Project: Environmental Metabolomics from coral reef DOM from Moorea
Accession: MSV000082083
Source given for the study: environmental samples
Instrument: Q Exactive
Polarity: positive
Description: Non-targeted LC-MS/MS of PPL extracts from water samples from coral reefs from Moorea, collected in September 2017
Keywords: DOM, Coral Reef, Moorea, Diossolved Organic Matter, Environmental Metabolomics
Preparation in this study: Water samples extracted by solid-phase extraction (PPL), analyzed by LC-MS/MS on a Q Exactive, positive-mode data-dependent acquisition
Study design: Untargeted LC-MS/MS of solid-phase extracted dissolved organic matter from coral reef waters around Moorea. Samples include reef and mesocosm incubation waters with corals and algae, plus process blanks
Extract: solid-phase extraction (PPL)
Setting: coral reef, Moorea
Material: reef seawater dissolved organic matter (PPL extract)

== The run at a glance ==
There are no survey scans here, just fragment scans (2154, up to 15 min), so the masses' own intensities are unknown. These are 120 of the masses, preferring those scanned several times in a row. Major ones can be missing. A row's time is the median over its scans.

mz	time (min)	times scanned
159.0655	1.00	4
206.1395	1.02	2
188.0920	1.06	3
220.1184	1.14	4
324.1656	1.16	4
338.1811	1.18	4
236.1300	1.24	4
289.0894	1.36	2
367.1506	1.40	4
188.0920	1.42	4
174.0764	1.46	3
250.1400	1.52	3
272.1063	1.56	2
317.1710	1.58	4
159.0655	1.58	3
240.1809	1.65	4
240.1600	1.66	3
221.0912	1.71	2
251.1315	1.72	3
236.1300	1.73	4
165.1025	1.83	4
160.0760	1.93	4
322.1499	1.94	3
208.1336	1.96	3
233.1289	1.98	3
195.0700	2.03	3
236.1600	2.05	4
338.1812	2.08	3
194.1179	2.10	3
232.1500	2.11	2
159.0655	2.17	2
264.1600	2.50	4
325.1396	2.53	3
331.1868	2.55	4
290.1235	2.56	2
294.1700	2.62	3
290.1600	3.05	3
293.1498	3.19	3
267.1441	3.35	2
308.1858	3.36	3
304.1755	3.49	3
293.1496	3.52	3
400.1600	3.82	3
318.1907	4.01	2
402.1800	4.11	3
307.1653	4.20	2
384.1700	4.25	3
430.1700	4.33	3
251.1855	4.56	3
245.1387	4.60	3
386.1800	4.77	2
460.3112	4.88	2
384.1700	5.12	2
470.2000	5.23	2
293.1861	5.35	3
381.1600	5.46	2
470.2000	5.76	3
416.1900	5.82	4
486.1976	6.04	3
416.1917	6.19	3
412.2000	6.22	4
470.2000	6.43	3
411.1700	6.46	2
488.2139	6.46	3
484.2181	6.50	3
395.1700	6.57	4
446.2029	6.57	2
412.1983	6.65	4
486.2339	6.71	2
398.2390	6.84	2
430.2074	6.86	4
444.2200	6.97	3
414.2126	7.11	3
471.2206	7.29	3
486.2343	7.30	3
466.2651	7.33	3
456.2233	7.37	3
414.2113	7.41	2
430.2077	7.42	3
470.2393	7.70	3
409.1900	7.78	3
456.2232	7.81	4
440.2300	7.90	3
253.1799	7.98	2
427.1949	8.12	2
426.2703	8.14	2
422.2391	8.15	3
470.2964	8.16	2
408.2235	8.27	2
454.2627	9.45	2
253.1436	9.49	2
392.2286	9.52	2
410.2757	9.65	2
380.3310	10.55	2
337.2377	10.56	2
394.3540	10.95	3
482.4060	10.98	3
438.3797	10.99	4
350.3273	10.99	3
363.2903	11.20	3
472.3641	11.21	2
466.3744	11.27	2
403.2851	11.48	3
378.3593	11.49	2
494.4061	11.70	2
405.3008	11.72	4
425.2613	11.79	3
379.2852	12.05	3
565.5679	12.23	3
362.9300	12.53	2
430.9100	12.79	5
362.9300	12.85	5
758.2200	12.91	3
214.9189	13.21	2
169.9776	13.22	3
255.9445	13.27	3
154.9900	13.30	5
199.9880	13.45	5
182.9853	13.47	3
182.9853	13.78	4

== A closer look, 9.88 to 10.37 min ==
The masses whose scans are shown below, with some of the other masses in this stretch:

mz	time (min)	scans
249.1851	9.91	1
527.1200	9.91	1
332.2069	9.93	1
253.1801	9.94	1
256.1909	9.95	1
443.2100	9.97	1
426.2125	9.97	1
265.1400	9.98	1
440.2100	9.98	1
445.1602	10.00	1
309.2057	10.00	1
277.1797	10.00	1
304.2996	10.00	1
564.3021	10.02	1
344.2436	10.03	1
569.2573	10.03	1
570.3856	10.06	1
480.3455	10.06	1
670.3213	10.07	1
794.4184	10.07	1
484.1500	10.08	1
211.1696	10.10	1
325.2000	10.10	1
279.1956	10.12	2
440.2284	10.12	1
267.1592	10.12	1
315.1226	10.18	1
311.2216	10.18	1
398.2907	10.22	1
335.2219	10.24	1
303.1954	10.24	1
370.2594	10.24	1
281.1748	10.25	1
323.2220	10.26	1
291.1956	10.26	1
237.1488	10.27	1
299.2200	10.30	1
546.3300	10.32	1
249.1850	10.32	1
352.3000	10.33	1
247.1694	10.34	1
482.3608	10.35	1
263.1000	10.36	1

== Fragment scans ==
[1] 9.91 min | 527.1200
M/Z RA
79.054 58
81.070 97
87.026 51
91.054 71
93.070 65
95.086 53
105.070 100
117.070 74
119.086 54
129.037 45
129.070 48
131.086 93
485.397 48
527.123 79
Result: Small ions: 131.086 C10H11+, 117.070 C9H9+, 105.070 C8H9+, 91.054 C7H7+, 81.070 C6H9+. Commonly read as 91.054 (benzyl or tropylium), though other structures fit. No formula scored well. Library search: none.

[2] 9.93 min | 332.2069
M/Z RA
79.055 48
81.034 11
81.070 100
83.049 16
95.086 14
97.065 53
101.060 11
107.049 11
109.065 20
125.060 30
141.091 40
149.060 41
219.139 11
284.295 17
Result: Tentative composition C16H30NO6+.

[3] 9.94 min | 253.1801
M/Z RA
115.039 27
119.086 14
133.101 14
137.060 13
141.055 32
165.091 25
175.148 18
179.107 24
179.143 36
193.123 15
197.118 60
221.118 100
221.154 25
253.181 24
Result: Losses from the precursor: CH4O to 221.154, C4H8 to 197.118. C15H25O3+; most likely C15H24O3 as [M+H]+. No structure assigned.

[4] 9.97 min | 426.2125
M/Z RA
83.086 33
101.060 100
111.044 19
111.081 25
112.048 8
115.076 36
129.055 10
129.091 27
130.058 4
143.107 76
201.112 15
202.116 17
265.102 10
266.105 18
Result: Small ions: 143.107 C8H15O2+, 129.091 C7H13O2+, 115.076 C6H11O2+, 101.060 C5H9O2+, 83.086 C6H11+. Ranked ion formulas (unconfirmed): C21H32NO8+, score 0.43. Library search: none.

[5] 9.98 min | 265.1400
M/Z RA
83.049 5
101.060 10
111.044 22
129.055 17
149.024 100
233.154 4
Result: Small ions: 129.055 C6H9O3+, 111.044 C6H7O2+, 101.060 C5H9O2+. No formula scored well. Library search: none.

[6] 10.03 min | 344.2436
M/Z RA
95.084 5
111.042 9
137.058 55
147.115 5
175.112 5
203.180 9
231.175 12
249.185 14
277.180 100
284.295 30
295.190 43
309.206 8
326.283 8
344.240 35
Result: Ion formula C18H34NO5+; adduct and structure open. A better scan would help confirm this.

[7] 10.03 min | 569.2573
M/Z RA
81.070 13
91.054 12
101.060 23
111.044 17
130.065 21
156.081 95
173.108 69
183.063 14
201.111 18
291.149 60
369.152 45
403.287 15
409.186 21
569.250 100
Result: Small ions: 173.108 C11H13N2+, 156.081 C11H10N+, 130.065 C9H8N+, 111.044 C6H7O2+, 101.060 C5H9O2+. Commonly read as 130.065 (indole methylene), though other structures fit. No formula scored well. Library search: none.

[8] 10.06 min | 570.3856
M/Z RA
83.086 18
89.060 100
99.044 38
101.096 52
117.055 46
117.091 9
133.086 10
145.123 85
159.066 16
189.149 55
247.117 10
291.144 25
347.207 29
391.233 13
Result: C27H56NO11+; most likely C27H52O11 as [M+NH4]+. No structure assigned.
Structure candidates for C27H52O11 [M+NH4]+, most likely first: CCCCOCCOCCOCCOCCOC(=O)CCCC(=O)OCCOCCOCCOCCCC (in silico) (0.13); none of these (0.87)

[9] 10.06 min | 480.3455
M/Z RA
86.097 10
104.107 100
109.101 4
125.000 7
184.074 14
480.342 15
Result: Likely the lipid LPC O-16:1 (C24H50NO6P, [M+H]+).

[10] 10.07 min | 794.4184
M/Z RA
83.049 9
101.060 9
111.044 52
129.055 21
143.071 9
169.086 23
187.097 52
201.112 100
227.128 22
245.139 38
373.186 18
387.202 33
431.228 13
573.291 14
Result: Assigned product ions: 201.112 C10H17O4+, 111.044 C6H7O2+. C37H64NO17+; most likely C37H60O17 as [M+NH4]+. No structure assigned.

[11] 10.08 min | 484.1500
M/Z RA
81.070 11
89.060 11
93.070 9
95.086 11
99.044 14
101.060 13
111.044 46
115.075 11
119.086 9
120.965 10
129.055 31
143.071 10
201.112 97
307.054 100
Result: Small ions: 129.055 C6H9O3+, 111.044 C6H7O2+, 101.060 C5H9O2+, 99.044 C5H7O2+, 81.070 C6H9+. No formula scored well. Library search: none.

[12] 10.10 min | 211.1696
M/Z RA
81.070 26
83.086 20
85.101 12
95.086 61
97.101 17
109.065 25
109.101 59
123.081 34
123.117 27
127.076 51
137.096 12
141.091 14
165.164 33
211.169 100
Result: C13H23O2+; most likely C13H22O2 as [M+H]+. No structure assigned.

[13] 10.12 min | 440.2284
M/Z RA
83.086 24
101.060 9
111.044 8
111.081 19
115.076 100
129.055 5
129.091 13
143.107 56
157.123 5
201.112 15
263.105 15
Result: Small ions: 143.107 C8H15O2+, 129.091 C7H13O2+, 115.076 C6H11O2+, 111.081 C7H11O+, 83.086 C6H11+. Ranked ion formulas (unconfirmed): C22H34NO8+, score 0.83. The first would be C22H30O8 as [M+NH4]+. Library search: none.

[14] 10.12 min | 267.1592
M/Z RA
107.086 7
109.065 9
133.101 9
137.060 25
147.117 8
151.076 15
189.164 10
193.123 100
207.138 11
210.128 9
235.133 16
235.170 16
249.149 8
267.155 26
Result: Losses from the precursor: CH4O to 235.133, C2H4O2 to 207.138. Ion formula C15H23O4+; adduct and structure open. A better scan would help confirm this.

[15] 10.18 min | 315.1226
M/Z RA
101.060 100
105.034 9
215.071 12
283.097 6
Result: Assigned product ions: 215.071 C13H11O3+, 105.034 C7H5O+, 101.060 C5H9O2+. C18H19O5+; most likely C18H18O5 as [M+H]+. No structure assigned.
Structure candidates for C18H18O5 [M+H]+, most likely first: methyl 4-(4-benzoyl-3-hydroxyphenoxy)butanoate, COC(=O)CCCOc1ccc(C(=O)c2ccccc2)c(O)c1 (0.41); none of these (0.59)

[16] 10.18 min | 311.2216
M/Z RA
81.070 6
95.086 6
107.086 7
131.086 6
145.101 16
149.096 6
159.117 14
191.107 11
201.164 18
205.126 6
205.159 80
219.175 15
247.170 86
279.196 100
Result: C18H31O4+; most likely C18H30O4 as [M+H]+. No structure assigned.

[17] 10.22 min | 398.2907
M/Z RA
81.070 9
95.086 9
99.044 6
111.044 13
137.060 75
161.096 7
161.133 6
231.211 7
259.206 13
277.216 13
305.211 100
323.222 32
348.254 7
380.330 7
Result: Fragment formulas: 305.211 C19H29O3+, 137.060 C8H9O2+. Tentative composition C22H40NO5+.

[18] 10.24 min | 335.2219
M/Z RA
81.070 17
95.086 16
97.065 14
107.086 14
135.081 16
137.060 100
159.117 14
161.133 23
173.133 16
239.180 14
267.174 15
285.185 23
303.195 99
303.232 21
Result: Peaks explained: 303.195 C19H27O3+, 137.060 C8H9O2+. Ion formula C20H31O4+; adduct and structure open.

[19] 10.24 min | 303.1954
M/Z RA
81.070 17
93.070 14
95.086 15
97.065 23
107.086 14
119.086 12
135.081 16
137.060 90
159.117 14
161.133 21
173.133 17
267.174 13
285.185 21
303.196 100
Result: Fragment formulas: 285.185 C19H25O2+, 173.133 C13H17+, 161.133 C12H17+, 137.060 C8H9O2+, 97.065 C6H9O+, 81.070 C6H9+. Ion formula C19H27O3+; adduct and structure open.

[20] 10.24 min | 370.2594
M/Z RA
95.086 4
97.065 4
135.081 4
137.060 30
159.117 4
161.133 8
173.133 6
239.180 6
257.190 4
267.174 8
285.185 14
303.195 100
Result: C20H36NO5+; most likely C20H32O5 as [M+NH4]+. No structure assigned.

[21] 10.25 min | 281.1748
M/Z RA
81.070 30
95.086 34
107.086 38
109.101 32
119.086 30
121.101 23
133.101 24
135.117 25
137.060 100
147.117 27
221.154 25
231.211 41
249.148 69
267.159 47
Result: Losses from the precursor: CH4O to 249.148, C2H4O2 to 221.154, C6H10O4 to 135.117. Assigned product ions: 249.148 C15H21O3+, 137.060 C8H9O2+. C16H25O4+; most likely C16H24O4 as [M+H]+. No structure assigned.

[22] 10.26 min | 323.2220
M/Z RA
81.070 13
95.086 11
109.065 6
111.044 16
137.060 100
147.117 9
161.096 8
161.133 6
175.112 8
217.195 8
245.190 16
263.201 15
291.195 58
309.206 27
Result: Ion formula C19H31O4+; adduct and structure open.

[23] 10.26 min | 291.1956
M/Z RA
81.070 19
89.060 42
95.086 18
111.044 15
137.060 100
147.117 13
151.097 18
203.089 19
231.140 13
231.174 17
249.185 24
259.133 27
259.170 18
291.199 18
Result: Ion formula C18H27O3+; adduct and structure open.

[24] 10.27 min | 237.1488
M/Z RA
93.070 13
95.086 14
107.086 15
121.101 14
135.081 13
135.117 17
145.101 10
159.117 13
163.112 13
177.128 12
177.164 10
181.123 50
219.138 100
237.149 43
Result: Fragment formulas: 219.138 C14H19O2+, 181.123 C11H17O2+, 135.117 C10H15+. C14H21O3+; most likely C14H20O3 as [M+H]+. No structure assigned.

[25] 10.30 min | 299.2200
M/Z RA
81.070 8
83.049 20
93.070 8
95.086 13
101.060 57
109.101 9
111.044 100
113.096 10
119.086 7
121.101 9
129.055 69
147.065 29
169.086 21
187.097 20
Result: Small ions: 147.065 C6H11O4+, 129.055 C6H9O3+, 111.044 C6H7O2+, 101.060 C5H9O2+, 83.049 C5H7O+. No formula scored well. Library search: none.

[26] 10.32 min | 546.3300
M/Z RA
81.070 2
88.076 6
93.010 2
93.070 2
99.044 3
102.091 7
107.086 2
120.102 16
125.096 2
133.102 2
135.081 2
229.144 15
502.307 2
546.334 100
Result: Small ions: 120.102 C5H14NO2+, 107.086 C8H11+, 102.091 C5H12NO+, 99.044 C5H7O2+, 88.076 C4H10NO+. No formula scored well. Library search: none.

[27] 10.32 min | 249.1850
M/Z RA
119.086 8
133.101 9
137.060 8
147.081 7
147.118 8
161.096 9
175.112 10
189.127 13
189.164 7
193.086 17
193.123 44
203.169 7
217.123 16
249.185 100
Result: Ion formula C16H25O2+; adduct and structure open.

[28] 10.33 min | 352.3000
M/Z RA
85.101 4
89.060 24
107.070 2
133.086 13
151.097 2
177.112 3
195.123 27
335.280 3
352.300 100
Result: Tentative composition C25H38N+. May be an in-source fragment.

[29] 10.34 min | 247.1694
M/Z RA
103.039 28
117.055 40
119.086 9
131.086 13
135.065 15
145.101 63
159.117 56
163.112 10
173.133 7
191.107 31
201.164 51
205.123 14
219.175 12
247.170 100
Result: Ion formula C16H23O2+; adduct and structure open.

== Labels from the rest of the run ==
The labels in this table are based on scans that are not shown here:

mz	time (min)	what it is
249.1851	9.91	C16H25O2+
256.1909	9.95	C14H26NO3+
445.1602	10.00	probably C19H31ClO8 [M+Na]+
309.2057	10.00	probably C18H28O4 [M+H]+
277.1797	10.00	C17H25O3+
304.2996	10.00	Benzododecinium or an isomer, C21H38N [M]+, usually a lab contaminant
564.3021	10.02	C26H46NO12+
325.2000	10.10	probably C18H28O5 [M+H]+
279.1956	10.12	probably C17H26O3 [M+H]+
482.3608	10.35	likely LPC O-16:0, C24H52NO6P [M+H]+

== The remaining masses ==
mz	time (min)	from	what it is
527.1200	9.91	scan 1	unlabelled
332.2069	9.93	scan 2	tentatively C16H30NO6+
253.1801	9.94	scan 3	probably C15H24O3 [M+H]+
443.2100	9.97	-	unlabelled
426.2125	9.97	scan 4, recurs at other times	unlabelled (perhaps background, or a peak's tail)
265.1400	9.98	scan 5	unlabelled
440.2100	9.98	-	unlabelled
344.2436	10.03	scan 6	probably C18H34NO5+
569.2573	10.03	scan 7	unlabelled
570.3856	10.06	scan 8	probably C27H52O11 [M+NH4]+
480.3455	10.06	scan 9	likely LPC O-16:1, C24H50NO6P [M+H]+
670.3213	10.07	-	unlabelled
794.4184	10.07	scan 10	probably C37H60O17 [M+NH4]+
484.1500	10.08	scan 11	unlabelled
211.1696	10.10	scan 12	probably C13H22O2 [M+H]+
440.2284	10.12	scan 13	unlabelled
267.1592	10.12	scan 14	probably C15H23O4+
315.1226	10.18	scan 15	probably C18H18O5 [M+H]+
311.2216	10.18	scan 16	probably C18H30O4 [M+H]+
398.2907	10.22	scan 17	tentatively C22H40NO5+
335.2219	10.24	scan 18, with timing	probably [M+H-H2O]+ of the molecule that gives 370.2594 (C20H32O5)
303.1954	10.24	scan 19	C19H27O3+
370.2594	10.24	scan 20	probably C20H32O5 [M+NH4]+
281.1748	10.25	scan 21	probably C16H24O4 [M+H]+
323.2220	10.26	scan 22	C19H31O4+
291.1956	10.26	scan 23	C18H27O3+
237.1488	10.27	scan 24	probably C14H20O3 [M+H]+
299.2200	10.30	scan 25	unlabelled
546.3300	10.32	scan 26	unlabelled
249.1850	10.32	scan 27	C16H25O2+
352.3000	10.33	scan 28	tentatively C25H38N+
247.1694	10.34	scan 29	C16H23O2+
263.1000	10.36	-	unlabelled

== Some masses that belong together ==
- At 10.24 min, 2 masses probably come from one molecule, C20H32O5: 370.2594 [M+NH4]+ and 335.2219 [M+H-H2O]+.